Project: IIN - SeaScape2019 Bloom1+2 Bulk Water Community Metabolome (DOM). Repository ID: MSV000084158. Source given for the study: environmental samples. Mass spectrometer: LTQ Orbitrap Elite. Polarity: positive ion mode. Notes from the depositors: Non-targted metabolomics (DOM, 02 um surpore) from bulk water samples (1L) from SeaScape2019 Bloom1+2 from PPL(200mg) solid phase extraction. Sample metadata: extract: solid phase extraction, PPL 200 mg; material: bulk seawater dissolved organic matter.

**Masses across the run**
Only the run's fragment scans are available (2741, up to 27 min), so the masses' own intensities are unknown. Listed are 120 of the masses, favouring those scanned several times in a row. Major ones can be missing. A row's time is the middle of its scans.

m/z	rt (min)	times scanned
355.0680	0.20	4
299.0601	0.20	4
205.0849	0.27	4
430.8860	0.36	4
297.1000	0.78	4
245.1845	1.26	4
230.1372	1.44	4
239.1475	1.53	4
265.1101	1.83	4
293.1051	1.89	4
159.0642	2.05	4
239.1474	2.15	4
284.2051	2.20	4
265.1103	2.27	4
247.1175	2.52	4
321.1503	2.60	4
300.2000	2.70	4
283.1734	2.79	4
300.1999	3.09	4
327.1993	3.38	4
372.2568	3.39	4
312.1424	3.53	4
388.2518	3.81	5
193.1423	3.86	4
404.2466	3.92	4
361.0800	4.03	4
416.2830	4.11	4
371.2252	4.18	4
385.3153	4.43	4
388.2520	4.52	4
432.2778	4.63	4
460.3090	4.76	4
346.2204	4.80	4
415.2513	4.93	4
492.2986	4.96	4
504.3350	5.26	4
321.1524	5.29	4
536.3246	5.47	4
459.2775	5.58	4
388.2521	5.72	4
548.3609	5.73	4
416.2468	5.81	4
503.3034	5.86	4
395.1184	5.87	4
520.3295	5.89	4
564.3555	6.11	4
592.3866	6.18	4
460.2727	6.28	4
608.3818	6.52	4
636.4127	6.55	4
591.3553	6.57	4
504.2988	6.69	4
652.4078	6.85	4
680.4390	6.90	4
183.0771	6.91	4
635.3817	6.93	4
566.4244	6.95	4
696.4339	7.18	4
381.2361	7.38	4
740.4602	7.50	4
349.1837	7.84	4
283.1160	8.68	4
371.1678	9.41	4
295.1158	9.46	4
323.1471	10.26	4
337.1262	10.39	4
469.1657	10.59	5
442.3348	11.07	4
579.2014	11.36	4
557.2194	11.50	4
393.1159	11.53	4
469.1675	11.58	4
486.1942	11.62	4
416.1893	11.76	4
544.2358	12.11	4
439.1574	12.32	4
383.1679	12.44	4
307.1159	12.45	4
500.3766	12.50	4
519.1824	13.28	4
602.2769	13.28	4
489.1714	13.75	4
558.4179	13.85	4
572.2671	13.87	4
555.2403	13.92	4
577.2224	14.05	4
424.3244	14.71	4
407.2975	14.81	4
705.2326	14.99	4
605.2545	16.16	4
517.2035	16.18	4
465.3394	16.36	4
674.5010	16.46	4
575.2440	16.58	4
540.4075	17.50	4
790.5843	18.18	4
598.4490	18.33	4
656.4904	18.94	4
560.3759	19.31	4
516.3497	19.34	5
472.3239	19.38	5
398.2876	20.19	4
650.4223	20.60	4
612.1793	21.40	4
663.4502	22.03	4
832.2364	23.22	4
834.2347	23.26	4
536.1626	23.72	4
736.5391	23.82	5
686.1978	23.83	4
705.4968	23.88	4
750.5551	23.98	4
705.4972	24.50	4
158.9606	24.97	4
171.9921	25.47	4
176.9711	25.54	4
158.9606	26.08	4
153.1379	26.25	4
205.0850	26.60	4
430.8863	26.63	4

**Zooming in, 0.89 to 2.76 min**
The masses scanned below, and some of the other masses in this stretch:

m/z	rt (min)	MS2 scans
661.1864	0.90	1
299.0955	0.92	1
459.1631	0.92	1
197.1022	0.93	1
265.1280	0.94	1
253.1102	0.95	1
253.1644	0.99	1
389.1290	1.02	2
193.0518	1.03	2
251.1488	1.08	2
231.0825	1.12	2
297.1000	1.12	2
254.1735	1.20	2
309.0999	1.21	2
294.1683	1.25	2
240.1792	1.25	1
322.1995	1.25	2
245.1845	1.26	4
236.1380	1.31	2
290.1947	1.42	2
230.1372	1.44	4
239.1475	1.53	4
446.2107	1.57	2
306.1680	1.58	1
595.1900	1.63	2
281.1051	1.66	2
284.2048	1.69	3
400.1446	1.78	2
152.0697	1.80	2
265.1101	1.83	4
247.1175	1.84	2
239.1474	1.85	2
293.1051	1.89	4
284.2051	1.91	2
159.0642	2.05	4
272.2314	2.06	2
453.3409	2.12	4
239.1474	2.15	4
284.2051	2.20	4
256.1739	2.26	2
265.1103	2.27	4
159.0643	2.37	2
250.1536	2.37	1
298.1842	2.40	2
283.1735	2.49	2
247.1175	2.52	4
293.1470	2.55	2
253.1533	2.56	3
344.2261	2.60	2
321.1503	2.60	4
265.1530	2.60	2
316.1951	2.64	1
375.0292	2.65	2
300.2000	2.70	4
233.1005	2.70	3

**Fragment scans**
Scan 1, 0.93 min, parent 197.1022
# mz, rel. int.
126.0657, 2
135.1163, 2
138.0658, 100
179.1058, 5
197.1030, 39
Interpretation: Likely formula C8H12N4O2 ([M+H]+, ion C8H13N4O2+).
Peaks: 138.0658 C6H8N3O+ (loss of C2H5NO); 197.1030 C8H13N4O2+ precursor

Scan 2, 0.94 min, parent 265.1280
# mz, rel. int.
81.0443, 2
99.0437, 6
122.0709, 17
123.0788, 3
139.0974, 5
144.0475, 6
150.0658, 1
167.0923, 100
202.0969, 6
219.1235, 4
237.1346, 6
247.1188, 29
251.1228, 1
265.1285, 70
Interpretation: Likely formula C12H16N4O3 ([M+H]+, ion C12H17N4O3+).
Peaks: 99.0437 C5H7O2+; 122.0709 C6H8N3+; 139.0974 C6H11N4+; 167.0923 C7H11N4O+ (loss of C5H6O2); 202.0969 C11H12N3O+ (loss of CH5NO2); 219.1235 C11H15N4O+ (loss of CH2O2); 237.1346 C11H17N4O2+ (loss of CO); 247.1188 C12H15N4O2+ (loss of H2O); 265.1285 C12H17N4O3+ precursor

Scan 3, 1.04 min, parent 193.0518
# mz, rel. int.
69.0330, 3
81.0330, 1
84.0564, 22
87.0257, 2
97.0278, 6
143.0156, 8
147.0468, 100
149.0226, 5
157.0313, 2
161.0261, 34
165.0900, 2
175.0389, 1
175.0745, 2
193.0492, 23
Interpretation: Likely formula C7H12O4S ([M+H]+, ion C7H13O4S+).
Peaks: 97.0278 C5H5O2+; 143.0156 C6H7O2S+; 147.0468 C6H11O2S+ (loss of CH2O2); 161.0261 C6H9O3S+ (loss of CH4O)

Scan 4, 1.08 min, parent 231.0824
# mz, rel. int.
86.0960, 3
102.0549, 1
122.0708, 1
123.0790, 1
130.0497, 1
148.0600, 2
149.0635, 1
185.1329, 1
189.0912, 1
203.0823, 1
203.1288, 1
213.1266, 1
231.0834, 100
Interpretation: No annotation.

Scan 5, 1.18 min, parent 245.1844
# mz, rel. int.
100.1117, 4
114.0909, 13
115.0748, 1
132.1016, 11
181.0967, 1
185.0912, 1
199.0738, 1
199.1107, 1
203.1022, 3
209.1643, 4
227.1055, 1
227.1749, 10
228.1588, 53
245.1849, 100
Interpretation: Likely N-(6-aminohexanoyl)-6-aminohexanoic acid, NCCCCCC(=O)NCCCCCC(=O)O (C12H24N2O3, [M+H]+). Class: Fatty Acyls.
Peaks: 100.1117 C6H14N+; 114.0909 C6H12NO+ (piece *C(=O)CCCCCN); 132.1016 C6H14NO2+ (piece *NCCCCCC(=O)O); 209.1643 C12H21N2O+ (loss of 2 H2O); 227.1749 C12H23N2O2+ (loss of H2O); 228.1588 C12H22NO3+ (loss of NH3); 245.1849 C12H25N2O3+ precursor
Structure candidates for C12H24N2O3 [M+H]+, most likely first: N-(6-aminohexanoyl)-6-aminohexanoic acid, NCCCCCC(=O)NCCCCCC(=O)O: 72%; none of these: 28%

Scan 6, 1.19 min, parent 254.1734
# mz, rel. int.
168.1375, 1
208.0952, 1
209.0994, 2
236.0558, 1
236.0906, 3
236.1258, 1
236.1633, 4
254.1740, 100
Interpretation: Best ion formula, uncertain: C14H24NO3+. The call may need more than this one scan.

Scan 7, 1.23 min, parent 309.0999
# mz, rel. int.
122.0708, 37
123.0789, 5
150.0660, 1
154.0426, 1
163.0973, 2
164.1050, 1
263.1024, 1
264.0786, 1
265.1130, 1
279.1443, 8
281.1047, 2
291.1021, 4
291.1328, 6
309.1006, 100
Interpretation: [M+H]+ of C13H16N4O3S; best candidate, uncertain: cycotiamine, CC(=C1CCOC(=O)S1)N(C=O)Cc1cnc(C)nc1N.
Peaks: 122.0708 C6H8N3+; 123.0789 C6H9N3+•; 163.0973 C8H11N4+; 281.1047 C12H17N4O2S+ (loss of CO); 309.1006 C13H17N4O3S+ precursor
Structure candidates for C13H16N4O3S [M+H]+, most likely first: cycotiamine, CC(=C1CCOC(=O)S1)N(C=O)Cc1cnc(C)nc1N: 52%; none of these: 48%

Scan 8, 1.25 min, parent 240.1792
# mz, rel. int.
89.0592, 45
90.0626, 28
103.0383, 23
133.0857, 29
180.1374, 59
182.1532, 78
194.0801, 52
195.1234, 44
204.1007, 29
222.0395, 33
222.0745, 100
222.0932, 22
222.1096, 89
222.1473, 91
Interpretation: Best ion formula, uncertain: C10H26NO5+. This scan alone may not settle the call.

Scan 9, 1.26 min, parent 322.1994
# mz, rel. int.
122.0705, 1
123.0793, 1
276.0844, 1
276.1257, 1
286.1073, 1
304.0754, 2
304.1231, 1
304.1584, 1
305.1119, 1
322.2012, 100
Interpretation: Best ion formula, uncertain: C18H28NO4+. This scan alone may not settle the call.

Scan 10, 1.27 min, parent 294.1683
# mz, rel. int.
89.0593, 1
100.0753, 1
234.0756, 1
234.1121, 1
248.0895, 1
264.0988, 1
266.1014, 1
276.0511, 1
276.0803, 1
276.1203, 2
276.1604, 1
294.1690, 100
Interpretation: Best ion formula, uncertain: C16H24NO4+. The call may need more than this one scan.

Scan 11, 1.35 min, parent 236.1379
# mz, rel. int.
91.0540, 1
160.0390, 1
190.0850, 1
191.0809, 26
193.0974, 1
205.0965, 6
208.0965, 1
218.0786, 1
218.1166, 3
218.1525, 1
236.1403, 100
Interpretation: Losses from the precursor: CH5N to 205.0965, C2H7N to 191.0809. Ranked ion formulas (unconfirmed): C12H18N3O2+ 0.57. If C12H18N3O2+: fragment formulas: 205.0965 C11H13N2O2+, 191.0809 C10H11N2O2+.

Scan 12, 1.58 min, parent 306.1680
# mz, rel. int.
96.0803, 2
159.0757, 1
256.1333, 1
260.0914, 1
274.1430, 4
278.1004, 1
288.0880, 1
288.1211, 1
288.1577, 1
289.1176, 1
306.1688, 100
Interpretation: Likely formula C17H23NO4 ([M+H]+, ion C17H24NO4+).
Peaks: 96.0803 C6H10N+; 274.1430 C16H20NO3+ (loss of CH4O); 288.1577 C17H22NO3+ (loss of H2O); 306.1688 C17H24NO4+ precursor
Structure candidates for C17H23NO4 [M+H]+, most likely first: COC1CC=C2CCN3CCCC4(O)COC(=O)C=C4C23C1: 18%; none of these: 82%

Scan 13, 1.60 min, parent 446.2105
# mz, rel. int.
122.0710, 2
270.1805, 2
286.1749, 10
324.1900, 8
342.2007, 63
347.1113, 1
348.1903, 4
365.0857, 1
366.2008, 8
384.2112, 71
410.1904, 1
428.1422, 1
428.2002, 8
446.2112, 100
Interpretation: Level 4: C19H31N3O9 | [M+H]+.
Peaks: 286.1749 C13H24N3O4+; 324.1900 C16H26N3O4+; 342.2007 C16H28N3O5+; 348.1903 C18H26N3O4+; 366.2008 C18H28N3O5+ (loss of CH4O4); 384.2112 C18H30N3O6+ (loss of CH2O3); 428.2002 C19H30N3O8+ (loss of H2O); 446.2112 C19H32N3O9+ precursor

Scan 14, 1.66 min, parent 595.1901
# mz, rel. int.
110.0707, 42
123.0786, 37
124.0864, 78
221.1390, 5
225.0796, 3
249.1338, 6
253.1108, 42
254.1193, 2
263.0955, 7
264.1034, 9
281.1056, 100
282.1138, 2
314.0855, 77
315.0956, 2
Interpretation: Small ions: 124.0864 C6H10N3+, 110.0707 C5H8N3+. Often a marker: 110.0707 (histidine immonium); isomers are possible.

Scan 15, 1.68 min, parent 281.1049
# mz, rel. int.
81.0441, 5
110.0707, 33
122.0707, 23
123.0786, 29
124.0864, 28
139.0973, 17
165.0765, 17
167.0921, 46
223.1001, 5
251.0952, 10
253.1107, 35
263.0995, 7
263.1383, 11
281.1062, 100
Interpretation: Losses from the precursor: CO to 253.1107, CH2O to 251.0952. Ranked ion formulas (unconfirmed): C12H17N4O2S+ 0.61. Top candidate: [M+H]+ of C12H16N4O2S. If C12H17N4O2S+: assigned ions: 253.1107 C11H17N4OS+, 251.0952 C11H15N4OS+, 223.1001 C10H15N4S+, 167.0921 C7H11N4O+, 165.0765 C7H9N4O+, 139.0973 C6H11N4+, 124.0864 C6H10N3+, 122.0707 C6H8N3+, 110.0707 C5H8N3+, 81.0441 C4H5N2+.

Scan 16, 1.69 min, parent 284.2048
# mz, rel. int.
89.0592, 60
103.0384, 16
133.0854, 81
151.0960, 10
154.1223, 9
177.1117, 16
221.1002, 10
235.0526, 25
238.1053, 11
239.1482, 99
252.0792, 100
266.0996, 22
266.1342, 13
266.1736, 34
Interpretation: Likely formula C12H26O6 ([M+NH4]+, ion C12H30NO6+).
Peaks: 89.0592 C4H9O2+; 103.0384 C4H7O3+; 133.0854 C6H13O3+; 151.0960 C6H15O4+; 154.1223 C9H16NO+; 239.1482 C10H23O6+ (loss of C2H7N)

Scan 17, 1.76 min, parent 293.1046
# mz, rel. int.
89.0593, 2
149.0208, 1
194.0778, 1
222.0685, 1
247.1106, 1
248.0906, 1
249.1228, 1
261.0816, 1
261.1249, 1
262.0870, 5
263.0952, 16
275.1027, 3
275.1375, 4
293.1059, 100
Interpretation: Losses from the precursor: CH2O to 263.0952. Small ions: 89.0593 C4H9O2+. Ranked ion formulas (unconfirmed): C13H17N4O2S+ 0.10.

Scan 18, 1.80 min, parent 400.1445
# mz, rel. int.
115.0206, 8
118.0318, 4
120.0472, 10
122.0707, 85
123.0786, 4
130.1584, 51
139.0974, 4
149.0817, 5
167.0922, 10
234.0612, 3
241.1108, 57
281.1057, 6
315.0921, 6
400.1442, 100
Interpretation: Small ions: 167.0922 C7H11N4O+, 149.0817 C7H9N4+, 130.1584 C8H20N+, 122.0707 C6H8N3+.

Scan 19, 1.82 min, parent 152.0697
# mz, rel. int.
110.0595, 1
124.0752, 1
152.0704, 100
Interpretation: Composition C8H10NO2+; not identified further.
Peaks: 110.0595 C6H8NO+ (loss of C2H2O); 124.0752 C7H10NO+ (loss of CO); 152.0704 C8H10NO2+ precursor

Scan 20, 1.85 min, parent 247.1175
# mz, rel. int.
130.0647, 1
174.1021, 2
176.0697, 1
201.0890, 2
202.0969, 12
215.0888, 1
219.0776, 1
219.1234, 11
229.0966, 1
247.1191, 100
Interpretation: Composition C12H15N4O2+; not identified further.
Peaks: 130.0647 C9H8N+; 174.1021 C10H12N3+ (loss of C2H3NO2); 176.0697 C10H10NO2+ (loss of C2H5N3); 201.0890 C11H11N3O+•; 202.0969 C11H12N3O+ (loss of CH3NO); 219.1234 C11H15N4O+ (loss of CO); 247.1191 C12H15N4O2+ precursor

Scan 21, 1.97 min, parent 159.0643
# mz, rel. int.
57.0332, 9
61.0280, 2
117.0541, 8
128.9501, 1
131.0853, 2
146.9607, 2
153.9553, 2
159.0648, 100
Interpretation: Best ion formula, uncertain: C7H11O4+.
Peaks: 57.0332 C3H5O+; 61.0280 C2H5O2+ (loss of C5H6O2); 117.0541 C5H9O3+ (loss of C2H2O); 159.0648 C7H11O4+ precursor
Structure candidates, most likely first: (3-acetyloxy-2-hydroxypropyl) acetate, CC(=O)OCC(O)COC(C)=O as [M+H-H2O]+: 26%; Glyceryl diacetate, CC(=O)OCC(CO)OC(C)=O as [M+H-H2O]+: 25%; 2-acetyloxyprop-1-enyl acetate, CC(=O)OC=C(C)OC(C)=O as [M+H]+: 5%; [(E)-3-acetyloxyprop-2-enyl] acetate, CC(=O)OC=CCOC(C)=O as [M+H]+: 3%; none of these: 41%

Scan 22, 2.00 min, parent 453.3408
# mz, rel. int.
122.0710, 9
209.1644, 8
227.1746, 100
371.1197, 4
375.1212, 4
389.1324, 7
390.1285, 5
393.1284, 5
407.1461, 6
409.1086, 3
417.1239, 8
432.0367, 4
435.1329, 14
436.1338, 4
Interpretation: Best ion formula, uncertain: C24H45N4O4+. This scan alone may not settle the call.
Peaks: 122.0710 C6H8N3+; 209.1644 C12H21N2O+; 227.1746 C12H23N2O2+

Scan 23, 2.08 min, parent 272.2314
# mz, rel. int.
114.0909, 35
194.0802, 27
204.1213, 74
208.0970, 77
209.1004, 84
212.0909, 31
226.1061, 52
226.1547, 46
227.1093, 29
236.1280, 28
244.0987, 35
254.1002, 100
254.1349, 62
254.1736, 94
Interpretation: Small ions: 114.0909 C6H12NO+.

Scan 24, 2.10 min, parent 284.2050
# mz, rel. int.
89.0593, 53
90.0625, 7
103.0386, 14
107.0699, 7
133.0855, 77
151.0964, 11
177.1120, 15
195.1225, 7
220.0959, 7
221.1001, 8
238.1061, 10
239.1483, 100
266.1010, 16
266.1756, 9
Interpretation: [M+NH4]+ of C12H26O6; best candidate, uncertain: 3,6,9,12,15-Pentaoxaheptadecan-1-ol, CCOCCOCCOCCOCCOCCO. Class: Organooxygen compounds.
Peaks: 89.0593 C4H9O2+; 103.0386 C4H7O3+; 107.0699 C4H11O3+; 133.0855 C6H13O3+; 151.0964 C6H15O4+; 195.1225 C8H19O5+ (loss of C4H11NO); 239.1483 C10H23O6+ (loss of C2H7N)
Structure candidates for C12H26O6 [M+NH4]+, most likely first: 3,6,9,12,15-Pentaoxaheptadecan-1-ol, CCOCCOCCOCCOCCOCCO: 51%; none of these: 49%

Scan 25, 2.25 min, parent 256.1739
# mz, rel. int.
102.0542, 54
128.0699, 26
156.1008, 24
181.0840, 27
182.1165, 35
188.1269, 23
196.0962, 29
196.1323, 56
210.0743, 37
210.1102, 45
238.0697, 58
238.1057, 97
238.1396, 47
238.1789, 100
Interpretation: Unassigned.

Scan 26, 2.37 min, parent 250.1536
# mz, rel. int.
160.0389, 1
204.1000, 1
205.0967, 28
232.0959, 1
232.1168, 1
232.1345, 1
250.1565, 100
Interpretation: Losses from the precursor: C2H7N to 205.0967. Ranked ion formulas (unconfirmed): C13H20N3O2+ 0.32.

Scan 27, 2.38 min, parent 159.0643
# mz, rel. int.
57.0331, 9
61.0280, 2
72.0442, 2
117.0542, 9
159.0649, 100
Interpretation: Composition C7H11O4+; not identified further.
Peaks: 57.0331 C3H5O+; 61.0280 C2H5O2+ (loss of C5H6O2); 117.0542 C5H9O3+ (loss of C2H2O); 159.0649 C7H11O4+ precursor

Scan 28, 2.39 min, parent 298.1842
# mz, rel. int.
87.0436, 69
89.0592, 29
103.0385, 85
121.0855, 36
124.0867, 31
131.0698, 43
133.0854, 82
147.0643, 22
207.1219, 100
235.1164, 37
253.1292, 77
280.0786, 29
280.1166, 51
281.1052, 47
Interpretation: Likely formula C12H24O7 ([M+NH4]+, ion C12H28NO7+).
Peaks: 87.0436 C4H7O2+; 89.0592 C4H9O2+; 103.0385 C4H7O3+; 121.0855 C5H13O3+; 131.0698 C6H11O3+; 133.0854 C6H13O3+; 147.0643 C6H11O4+; 207.1219 C9H19O5+ (loss of C3H9NO2); 235.1164 C10H19O6+
Structure candidates for C12H24O7 [M+NH4]+, most likely first: CCOC(=O)COCCOCCOCCOCCO: 26%; none of these: 74%

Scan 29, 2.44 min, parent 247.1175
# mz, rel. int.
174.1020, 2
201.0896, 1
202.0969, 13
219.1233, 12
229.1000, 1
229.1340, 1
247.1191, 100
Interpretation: Likely formula C12H14N4O2 ([M+H]+, ion C12H15N4O2+).
Peaks: 174.1020 C10H12N3+ (loss of C2H3NO2); 202.0969 C11H12N3O+ (loss of CH3NO); 219.1233 C11H15N4O+ (loss of CO); 247.1191 C12H15N4O2+ precursor

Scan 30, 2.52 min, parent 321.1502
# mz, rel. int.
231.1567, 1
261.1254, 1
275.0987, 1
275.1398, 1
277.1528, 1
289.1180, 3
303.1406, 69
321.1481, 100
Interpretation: Losses from the precursor: H2O to 303.1406. Ranked ion formulas (unconfirmed): C18H25O3S+ 0.28.

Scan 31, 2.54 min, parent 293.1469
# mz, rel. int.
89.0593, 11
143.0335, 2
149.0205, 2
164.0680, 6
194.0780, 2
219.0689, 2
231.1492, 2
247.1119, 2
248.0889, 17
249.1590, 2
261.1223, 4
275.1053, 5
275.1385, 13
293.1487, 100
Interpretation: Best ion formula, uncertain: C15H21N2O4+.
Peaks: 143.0335 C6H7O4+; 231.1492 C14H19N2O+ (loss of CH2O3); 249.1590 C14H21N2O2+ (loss of CO2); 261.1223 C14H17N2O3+ (loss of CH4O); 275.1385 C15H19N2O3+ (loss of H2O); 293.1487 C15H21N2O4+ precursor

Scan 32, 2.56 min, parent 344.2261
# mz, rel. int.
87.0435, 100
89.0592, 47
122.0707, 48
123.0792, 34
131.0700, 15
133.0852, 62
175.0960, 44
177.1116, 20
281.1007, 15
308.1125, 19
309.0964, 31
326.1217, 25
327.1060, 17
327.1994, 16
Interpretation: [M+NH4]+ of C14H30O8; best candidate, uncertain: heptaethylene glycol, OCCOCCOCCOCCOCCOCCOCCO.
Peaks: 87.0435 C4H7O2+; 89.0592 C4H9O2+; 123.0792 C8H11O+; 131.0700 C6H11O3+; 133.0852 C6H13O3+; 175.0960 C8H15O4+; 177.1116 C8H17O4+; 327.1994 C14H31O8+ (loss of NH3)
Structure candidates for C14H30O8 [M+NH4]+, most likely first: heptaethylene glycol, OCCOCCOCCOCCOCCOCCOCCO: 52%; none of these: 48%

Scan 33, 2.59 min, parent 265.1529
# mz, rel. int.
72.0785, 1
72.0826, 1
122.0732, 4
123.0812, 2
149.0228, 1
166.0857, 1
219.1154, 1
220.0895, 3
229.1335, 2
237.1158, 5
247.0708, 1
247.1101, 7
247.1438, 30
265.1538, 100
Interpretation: Composition C14H21N2O3+; not identified further.
Peaks: 229.1335 C14H17N2O+ (loss of 2 H2O); 247.1438 C14H19N2O2+ (loss of H2O); 265.1538 C14H21N2O3+ precursor
Structure candidates for C14H20N2O3 [M+H]+, most likely first: CC(C)C(NC(=O)CNCc1ccccc1)C(=O)O: 5%; Phenylalanylvaline, CC(C)C(NC(=O)C(N)Cc1ccccc1)C(=O)O: 4%; Valylphenylalanine, CC(C)C(N)C(=O)NC(Cc1ccccc1)C(=O)O: 4%; none of these: 87%

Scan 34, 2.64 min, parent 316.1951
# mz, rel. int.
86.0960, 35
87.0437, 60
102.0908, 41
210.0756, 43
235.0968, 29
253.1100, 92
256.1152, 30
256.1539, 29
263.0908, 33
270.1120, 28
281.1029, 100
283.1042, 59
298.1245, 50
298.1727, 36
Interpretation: Small ions: 102.0908 C5H12NO+, 87.0437 C4H7O2+, 86.0960 C5H12N+. Often a marker: 86.0960 (leucine or isoleucine immonium); isomers are possible.

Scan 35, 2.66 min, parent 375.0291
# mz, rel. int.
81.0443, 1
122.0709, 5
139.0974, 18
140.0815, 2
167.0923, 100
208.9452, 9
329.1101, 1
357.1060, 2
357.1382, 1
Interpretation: Ranked ion formulas (unconfirmed): C9H13N4NaO9P+ 0.67; C16H12ClN4O3S+ 0.12. Top candidate: [M+Na]+ of C9H13N4O9P. If C9H13N4NaO9P+: fragment formulas: 208.9452 C2H3NaO8P+, 167.0923 C7H11N4O+, 139.0974 C6H11N4+, 122.0709 C6H8N3+.

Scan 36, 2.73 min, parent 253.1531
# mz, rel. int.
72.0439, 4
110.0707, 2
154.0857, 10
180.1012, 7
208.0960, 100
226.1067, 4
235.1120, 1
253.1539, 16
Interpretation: Likely formula C13H20N2O3 ([M+H]+, ion C13H21N2O3+).
Peaks: 72.0439 C3H6NO+; 154.0857 C8H12NO2+ (loss of C5H9NO); 180.1012 C10H14NO2+ (loss of C3H7NO); 208.0960 C11H14NO3+ (loss of C2H7N); 253.1539 C13H21N2O3+ precursor
Structure candidates for C13H20N2O3 [M+H]+, most likely first: COc1ccc(OC(=O)N(C)C)c(CN(C)C)c1: 6%; COc1ccc(CN(C)C)c(OC(=O)N(C)C)c1: 4%; none of these: 90%

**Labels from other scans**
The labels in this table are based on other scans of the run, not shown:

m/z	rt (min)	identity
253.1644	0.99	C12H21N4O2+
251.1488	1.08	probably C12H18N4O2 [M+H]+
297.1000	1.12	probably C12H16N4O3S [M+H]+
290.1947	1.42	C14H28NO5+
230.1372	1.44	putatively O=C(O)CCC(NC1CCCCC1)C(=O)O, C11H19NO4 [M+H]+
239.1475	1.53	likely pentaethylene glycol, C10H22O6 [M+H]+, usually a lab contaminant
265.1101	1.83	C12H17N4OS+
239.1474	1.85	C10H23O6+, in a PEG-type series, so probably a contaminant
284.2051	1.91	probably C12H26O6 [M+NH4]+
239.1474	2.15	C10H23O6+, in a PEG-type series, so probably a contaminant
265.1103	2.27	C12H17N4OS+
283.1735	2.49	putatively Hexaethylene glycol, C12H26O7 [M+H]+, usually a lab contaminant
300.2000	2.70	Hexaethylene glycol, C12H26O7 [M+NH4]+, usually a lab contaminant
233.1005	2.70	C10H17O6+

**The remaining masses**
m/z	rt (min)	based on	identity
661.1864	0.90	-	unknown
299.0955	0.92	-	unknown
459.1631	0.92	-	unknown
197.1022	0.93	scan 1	probably C8H12N4O2 [M+H]+
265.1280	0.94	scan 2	probably C12H16N4O3 [M+H]+
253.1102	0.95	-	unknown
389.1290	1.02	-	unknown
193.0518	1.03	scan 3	probably C7H12O4S [M+H]+
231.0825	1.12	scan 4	unknown
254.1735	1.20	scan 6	tentatively C14H24NO3+
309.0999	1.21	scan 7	tentatively cycotiamine, C13H16N4O3S [M+H]+
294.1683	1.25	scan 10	tentatively C16H24NO4+
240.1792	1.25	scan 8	tentatively C10H26NO5+
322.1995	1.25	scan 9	tentatively C18H28NO4+
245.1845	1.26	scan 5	likely N-(6-aminohexanoyl)-6-aminohexanoic acid, C12H24N2O3 [M+H]+, usually a lab contaminant
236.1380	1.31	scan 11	unknown
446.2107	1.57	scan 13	probably C19H31N3O9 [M+H]+
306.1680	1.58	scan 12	probably C17H23NO4 [M+H]+
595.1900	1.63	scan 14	unknown
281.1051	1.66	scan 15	unknown
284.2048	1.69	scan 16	probably C12H26O6 [M+NH4]+
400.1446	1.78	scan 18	unknown
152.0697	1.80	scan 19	C8H10NO2+
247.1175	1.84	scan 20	C12H15N4O2+
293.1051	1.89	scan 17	unknown
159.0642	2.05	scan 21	tentatively C7H11O4+
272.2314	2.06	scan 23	unknown
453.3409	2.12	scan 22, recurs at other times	tentatively C24H45N4O4+ (perhaps background, or a peak's tail)
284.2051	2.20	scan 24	tentatively 3,6,9,12,15-Pentaoxaheptadecan-1-ol, C12H26O6 [M+NH4]+, usually a lab contaminant
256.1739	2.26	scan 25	unknown
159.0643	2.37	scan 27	C7H11O4+
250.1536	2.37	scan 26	unknown
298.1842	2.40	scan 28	probably C12H24O7 [M+NH4]+
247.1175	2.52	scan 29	probably C12H14N4O2 [M+H]+
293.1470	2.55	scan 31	tentatively C15H21N2O4+
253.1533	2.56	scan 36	probably C13H20N2O3 [M+H]+
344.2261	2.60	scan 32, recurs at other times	tentatively heptaethylene glycol, C14H30O8 [M+NH4]+, usually a lab contaminant (perhaps background, or a peak's tail)
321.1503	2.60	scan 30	unknown
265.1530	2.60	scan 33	C14H21N2O3+
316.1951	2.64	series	likely an ethoxylated polymer, one of a series with steps of C2H4O
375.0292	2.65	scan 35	unknown